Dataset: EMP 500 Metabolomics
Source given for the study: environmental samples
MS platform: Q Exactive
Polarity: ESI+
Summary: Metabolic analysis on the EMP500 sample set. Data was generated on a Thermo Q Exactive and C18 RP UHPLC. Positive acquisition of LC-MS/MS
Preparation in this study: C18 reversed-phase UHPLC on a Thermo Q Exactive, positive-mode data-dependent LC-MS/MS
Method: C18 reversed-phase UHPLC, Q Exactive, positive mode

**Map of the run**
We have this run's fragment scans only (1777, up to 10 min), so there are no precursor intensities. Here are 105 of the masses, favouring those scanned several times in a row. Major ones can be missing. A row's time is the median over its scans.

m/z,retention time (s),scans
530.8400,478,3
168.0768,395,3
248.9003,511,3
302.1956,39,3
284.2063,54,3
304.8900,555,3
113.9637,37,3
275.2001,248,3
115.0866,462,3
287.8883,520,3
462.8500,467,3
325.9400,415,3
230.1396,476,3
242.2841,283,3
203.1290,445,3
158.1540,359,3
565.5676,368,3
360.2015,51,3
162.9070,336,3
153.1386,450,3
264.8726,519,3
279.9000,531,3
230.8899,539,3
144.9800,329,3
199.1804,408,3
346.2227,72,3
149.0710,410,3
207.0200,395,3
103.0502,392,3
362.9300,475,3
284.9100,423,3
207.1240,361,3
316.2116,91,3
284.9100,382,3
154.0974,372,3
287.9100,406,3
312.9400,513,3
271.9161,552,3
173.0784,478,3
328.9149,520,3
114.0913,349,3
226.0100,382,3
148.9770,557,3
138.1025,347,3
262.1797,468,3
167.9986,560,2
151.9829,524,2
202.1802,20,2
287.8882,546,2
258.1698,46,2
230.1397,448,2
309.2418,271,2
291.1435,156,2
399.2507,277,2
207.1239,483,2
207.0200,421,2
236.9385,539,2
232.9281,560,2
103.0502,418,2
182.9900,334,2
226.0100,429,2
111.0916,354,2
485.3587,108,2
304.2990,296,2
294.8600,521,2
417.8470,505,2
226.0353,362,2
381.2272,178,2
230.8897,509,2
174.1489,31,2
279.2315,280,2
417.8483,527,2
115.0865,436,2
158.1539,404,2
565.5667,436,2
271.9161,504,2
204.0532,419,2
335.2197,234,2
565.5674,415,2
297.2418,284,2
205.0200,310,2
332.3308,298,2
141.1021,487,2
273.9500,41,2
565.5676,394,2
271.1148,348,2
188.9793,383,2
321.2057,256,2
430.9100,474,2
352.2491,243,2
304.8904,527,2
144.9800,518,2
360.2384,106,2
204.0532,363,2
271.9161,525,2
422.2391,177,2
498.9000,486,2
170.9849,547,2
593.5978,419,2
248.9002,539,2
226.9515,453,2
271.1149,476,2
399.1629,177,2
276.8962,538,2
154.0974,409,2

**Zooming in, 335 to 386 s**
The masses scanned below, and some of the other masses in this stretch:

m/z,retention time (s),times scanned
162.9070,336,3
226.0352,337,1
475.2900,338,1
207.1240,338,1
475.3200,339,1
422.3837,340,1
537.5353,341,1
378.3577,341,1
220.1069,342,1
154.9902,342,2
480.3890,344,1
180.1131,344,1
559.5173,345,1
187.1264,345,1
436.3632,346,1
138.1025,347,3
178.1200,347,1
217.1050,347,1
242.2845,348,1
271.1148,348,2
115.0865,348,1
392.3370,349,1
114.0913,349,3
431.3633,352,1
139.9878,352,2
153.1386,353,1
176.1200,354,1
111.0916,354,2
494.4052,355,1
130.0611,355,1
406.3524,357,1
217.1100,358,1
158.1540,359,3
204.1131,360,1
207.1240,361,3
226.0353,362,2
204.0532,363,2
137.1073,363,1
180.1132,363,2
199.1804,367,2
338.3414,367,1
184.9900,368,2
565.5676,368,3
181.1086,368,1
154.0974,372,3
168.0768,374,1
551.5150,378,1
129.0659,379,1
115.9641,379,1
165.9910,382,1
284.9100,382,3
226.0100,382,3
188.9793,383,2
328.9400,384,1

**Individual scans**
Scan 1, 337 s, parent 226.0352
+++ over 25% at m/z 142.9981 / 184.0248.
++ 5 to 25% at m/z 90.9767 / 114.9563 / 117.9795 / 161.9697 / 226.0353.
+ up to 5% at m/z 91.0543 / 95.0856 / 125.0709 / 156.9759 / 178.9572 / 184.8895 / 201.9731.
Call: Likely inorganic or metal-containing ion. A better scan would help confirm this.

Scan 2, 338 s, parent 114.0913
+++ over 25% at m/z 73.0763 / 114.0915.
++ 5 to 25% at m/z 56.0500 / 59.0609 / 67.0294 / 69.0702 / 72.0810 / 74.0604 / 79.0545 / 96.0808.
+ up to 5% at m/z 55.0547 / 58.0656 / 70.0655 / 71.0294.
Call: Likely formula C6H11NO ([M+H]+, ion C6H12NO+).

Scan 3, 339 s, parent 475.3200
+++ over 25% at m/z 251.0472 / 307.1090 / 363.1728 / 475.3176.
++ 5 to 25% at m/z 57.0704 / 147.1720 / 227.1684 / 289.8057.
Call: Ion formula probably C30H44NaO3+. Another ion of the same compound would help confirm this.

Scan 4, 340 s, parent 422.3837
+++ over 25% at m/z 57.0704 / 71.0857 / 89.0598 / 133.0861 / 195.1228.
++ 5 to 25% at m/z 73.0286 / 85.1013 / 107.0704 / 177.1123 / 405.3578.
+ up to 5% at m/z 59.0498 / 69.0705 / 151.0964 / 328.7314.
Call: Likely 2-[2-[2-(2-pentadecoxyethoxy)ethoxy]ethoxy]ethanol, CCCCCCCCCCCCCCCOCCOCCOCCOCCO or a close isomer (C23H48O5, [M+NH4]+).
Fragment ions:
- 57.0704 C4H9+
- 71.0857 C5H11+
- 73.0286 C3H5O2+
- 85.1013 C6H13+
- 107.0704 C4H11O3+
- 195.1228 C8H19O5+
- 405.3578 C23H49O5+

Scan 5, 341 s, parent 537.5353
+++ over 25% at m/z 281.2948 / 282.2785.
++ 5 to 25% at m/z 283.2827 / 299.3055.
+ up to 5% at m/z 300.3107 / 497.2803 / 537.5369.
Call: Tentatively N-[2-(hexadecanoylamino)ethyl]hexadecanamide, CCCCCCCCCCCCCCCC(=O)NCCNC(=O)CCCCCCCCCCCCCCC or a related isomer (C34H68N2O2, [M+H]+). Class: Fatty Acyls.
Fragment ions:
- 281.2948 C18H37N2+
- 282.2785 C18H36NO+
- 299.3055 C18H39N2O+
- 537.5369 C34H69N2O2+ precursor

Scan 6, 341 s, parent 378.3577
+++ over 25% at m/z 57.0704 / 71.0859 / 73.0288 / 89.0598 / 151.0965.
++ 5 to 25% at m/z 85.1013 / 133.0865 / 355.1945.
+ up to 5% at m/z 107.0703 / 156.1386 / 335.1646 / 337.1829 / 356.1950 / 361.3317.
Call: Likely 2-[2-(2-pentadecoxyethoxy)ethoxy]ethanol, CCCCCCCCCCCCCCCOCCOCCOCCO or a close isomer (C21H44O4, [M+NH4]+).
Fragment ions:
- 57.0704 C4H9+
- 71.0859 C5H11+
- 73.0288 C3H5O2+
- 85.1013 C6H13+
- 151.0965 C6H15O4+

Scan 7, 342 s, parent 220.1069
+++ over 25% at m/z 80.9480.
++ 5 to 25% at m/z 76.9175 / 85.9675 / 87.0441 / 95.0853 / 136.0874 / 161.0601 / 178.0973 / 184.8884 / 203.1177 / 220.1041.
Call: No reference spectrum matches. No formula scored well. Fragments with one fitting formula: 95.0853 C7H11+, 87.0441 C4H7O2+.

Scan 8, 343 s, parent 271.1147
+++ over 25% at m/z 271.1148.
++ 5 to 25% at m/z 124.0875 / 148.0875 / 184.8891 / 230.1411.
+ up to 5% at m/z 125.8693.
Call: Likely inorganic or metal-containing ion. A better scan would help confirm this.

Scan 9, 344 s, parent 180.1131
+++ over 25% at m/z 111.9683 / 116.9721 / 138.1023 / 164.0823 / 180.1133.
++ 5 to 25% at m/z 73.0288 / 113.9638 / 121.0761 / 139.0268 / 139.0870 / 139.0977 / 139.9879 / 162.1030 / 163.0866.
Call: Ion formula probably C9H14N3O+. A better scan would help confirm this.

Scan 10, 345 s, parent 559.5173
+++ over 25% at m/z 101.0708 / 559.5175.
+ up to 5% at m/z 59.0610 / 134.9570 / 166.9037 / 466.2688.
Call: Tentatively N-[2-(hexadecanoylamino)ethyl]hexadecanamide, CCCCCCCCCCCCCCCC(=O)NCCNC(=O)CCCCCCCCCCCCCCC or a related isomer (C34H68N2O2, [M+Na]+). Class: Fatty Acyls. Another ion of the same compound would help confirm this.
Fragment ions:
- 59.0610 C2H7N2+
- 101.0708 C4H9N2O+
- 559.5175 C34H68N2NaO2+ precursor

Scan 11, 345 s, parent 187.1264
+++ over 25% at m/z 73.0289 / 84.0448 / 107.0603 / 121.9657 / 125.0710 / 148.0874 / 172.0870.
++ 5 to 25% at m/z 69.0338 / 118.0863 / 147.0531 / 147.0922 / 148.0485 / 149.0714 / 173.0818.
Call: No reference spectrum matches. No formula scored well.

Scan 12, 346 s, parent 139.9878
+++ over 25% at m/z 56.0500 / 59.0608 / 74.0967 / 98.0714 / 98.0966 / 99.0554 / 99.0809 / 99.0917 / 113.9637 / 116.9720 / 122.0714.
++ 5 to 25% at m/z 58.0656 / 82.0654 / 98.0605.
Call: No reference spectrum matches. No formula scored well.

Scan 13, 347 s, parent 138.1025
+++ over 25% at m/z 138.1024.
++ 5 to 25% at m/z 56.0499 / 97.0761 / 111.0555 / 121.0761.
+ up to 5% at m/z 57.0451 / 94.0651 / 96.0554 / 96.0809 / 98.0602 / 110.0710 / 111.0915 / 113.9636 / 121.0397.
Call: Ion formula C7H12N3+; adduct and structure open.
Fragment ions:
- 56.0499 C3H6N+
- 57.0451 C2H5N2+
- 94.0651 C6H8N+
- 96.0554 C4H6N3+
- 96.0809 C6H10N+
- 97.0761 C5H9N2+
- 110.0710 C5H8N3+
- 111.0915 C6H11N2+
- 121.0761 C7H9N2+
- 138.1024 C7H12N3+ precursor

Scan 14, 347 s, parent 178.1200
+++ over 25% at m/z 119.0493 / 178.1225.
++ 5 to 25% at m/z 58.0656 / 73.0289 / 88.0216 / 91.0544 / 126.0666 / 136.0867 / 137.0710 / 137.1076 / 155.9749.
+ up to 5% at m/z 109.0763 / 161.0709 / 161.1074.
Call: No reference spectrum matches. No formula scored well. Fragments with one fitting formula: 137.1076 C8H13N2+, 136.0867 C7H10N3+, 109.0763 C6H9N2+, 73.0289 C3H5O2+, 58.0656 C3H8N+.

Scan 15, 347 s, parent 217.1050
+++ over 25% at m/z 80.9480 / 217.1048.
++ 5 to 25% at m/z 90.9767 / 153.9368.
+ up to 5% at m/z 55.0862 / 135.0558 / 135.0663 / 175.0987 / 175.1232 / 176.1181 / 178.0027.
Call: Likely inorganic or metal-containing ion.

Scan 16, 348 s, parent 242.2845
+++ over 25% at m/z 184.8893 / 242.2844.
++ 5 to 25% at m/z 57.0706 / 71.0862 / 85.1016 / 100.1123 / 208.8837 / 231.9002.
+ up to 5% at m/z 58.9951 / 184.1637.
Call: Ion formula C16H36N+; adduct and structure open.

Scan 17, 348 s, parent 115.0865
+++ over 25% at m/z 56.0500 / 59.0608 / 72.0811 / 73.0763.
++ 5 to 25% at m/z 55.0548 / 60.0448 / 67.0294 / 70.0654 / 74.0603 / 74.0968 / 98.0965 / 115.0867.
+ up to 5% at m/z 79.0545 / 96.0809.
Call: Likely formula C5H10N2O ([M+H]+, ion C5H11N2O+).
Ranked candidates for C5H10N2O [M+H]+:
- N-(1-aminopropylidene)acetamide, CCC(N)=NC(C)=O 6%
- N-ethanimidoyl-N-methylacetamide, CC(=N)N(C)C(C)=O 5%
- something else 89%
Fragment ions:
- 55.0548 C4H7+
- 56.0500 C3H6N+
- 59.0608 C2H7N2+
- 60.0448 C2H6NO+
- 67.0294 C3H3N2+
- 70.0654 C4H8N+
- 72.0811 C4H10N+
- 73.0763 C3H9N2+
- 74.0603 C3H8NO+
- 115.0867 C5H11N2O+ precursor

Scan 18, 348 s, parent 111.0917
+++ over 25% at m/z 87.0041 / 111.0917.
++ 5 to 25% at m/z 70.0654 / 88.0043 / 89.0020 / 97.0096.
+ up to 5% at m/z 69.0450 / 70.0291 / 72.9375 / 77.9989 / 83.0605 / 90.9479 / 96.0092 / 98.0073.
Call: Ion formula C6H11N2+; adduct and structure open. A better scan would help confirm this.

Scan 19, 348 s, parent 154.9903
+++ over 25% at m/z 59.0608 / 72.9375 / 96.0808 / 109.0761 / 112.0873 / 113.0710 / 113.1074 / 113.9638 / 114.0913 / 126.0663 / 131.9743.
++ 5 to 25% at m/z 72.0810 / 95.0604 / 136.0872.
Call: Reads as iron adduct ion (FeC4H7N2O+).

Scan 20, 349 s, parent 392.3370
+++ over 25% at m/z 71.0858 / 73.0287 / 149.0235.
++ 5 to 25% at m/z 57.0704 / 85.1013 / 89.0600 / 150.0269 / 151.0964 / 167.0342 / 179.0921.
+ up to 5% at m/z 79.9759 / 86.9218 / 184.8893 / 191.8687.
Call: Likely formula C21H42O5 ([M+NH4]+, ion C21H46NO5+).
Ranked candidates for C21H42O5 [M+NH4]+:
- CCCCCCCCCCCCCCOCCOCCOCCOC=O (in silico) 19%
- something else 81%
Fragment ions:
- 57.0704 C4H9+
- 71.0858 C5H11+
- 73.0287 C3H5O2+
- 85.1013 C6H13+
- 151.0964 C6H15O4+
- 179.0921 C7H15O5+

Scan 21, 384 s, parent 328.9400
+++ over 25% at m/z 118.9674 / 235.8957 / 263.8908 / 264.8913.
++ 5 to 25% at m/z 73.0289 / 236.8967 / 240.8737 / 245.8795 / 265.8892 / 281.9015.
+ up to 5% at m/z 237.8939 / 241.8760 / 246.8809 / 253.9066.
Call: Likely inorganic or metal-containing ion.

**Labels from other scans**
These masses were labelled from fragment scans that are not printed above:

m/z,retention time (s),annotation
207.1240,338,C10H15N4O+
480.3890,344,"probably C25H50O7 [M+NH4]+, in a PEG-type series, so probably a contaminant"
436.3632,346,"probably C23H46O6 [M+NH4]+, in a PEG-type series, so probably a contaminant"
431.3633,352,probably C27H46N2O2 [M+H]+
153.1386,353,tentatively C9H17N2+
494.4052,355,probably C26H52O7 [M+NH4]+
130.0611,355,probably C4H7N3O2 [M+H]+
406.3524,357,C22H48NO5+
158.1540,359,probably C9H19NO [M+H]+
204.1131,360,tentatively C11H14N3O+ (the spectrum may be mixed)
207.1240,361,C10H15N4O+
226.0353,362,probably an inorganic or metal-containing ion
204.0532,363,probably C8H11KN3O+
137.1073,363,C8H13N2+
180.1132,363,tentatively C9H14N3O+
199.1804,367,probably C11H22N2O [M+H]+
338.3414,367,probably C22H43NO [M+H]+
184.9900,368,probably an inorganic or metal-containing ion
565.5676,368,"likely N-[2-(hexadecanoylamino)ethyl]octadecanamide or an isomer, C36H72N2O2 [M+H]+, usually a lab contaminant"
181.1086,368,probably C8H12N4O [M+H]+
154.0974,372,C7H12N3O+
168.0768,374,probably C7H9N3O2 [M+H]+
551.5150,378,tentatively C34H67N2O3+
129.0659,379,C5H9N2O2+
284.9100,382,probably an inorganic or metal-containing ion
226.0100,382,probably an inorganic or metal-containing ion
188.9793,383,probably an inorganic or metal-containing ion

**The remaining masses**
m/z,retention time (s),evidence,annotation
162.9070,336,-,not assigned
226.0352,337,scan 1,probably an inorganic or metal-containing ion
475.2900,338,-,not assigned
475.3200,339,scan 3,tentatively C30H44NaO3+
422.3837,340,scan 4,"likely 2-[2-[2-(2-pentadecoxyethoxy)ethoxy]ethoxy]ethanol or an isomer, C23H48O5 [M+NH4]+, usually a lab contaminant"
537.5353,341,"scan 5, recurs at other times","tentatively N-[2-(hexadecanoylamino)ethyl]hexadecanamide or an isomer, C34H68N2O2 [M+H]+, usually a lab contaminant (perhaps background, or a peak's tail)"
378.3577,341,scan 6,"likely 2-[2-(2-pentadecoxyethoxy)ethoxy]ethanol or an isomer, C21H44O4 [M+NH4]+, usually a lab contaminant"
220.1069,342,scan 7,not assigned
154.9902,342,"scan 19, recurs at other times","probably an iron adduct ion (perhaps background, or a peak's tail)"
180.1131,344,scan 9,tentatively C9H14N3O+
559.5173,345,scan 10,"tentatively N-[2-(hexadecanoylamino)ethyl]hexadecanamide or an isomer, C34H68N2O2 [M+Na]+, usually a lab contaminant"
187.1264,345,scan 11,not assigned
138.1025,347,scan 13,C7H12N3+
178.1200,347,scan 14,not assigned
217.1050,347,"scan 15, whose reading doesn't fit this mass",not assigned
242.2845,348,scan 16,probably C16H36N+
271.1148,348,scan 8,probably an inorganic or metal-containing ion
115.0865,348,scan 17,probably C5H10N2O [M+H]+
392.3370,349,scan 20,"probably C21H42O5 [M+NH4]+, in a PEG-type series, so probably a contaminant"
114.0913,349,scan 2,probably C6H11NO [M+H]+
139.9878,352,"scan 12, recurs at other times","not assigned (perhaps background, or a peak's tail)"
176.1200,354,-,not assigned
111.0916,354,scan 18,probably C6H11N2+
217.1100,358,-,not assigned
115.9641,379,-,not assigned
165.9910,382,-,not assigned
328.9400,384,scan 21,probably an inorganic or metal-containing ion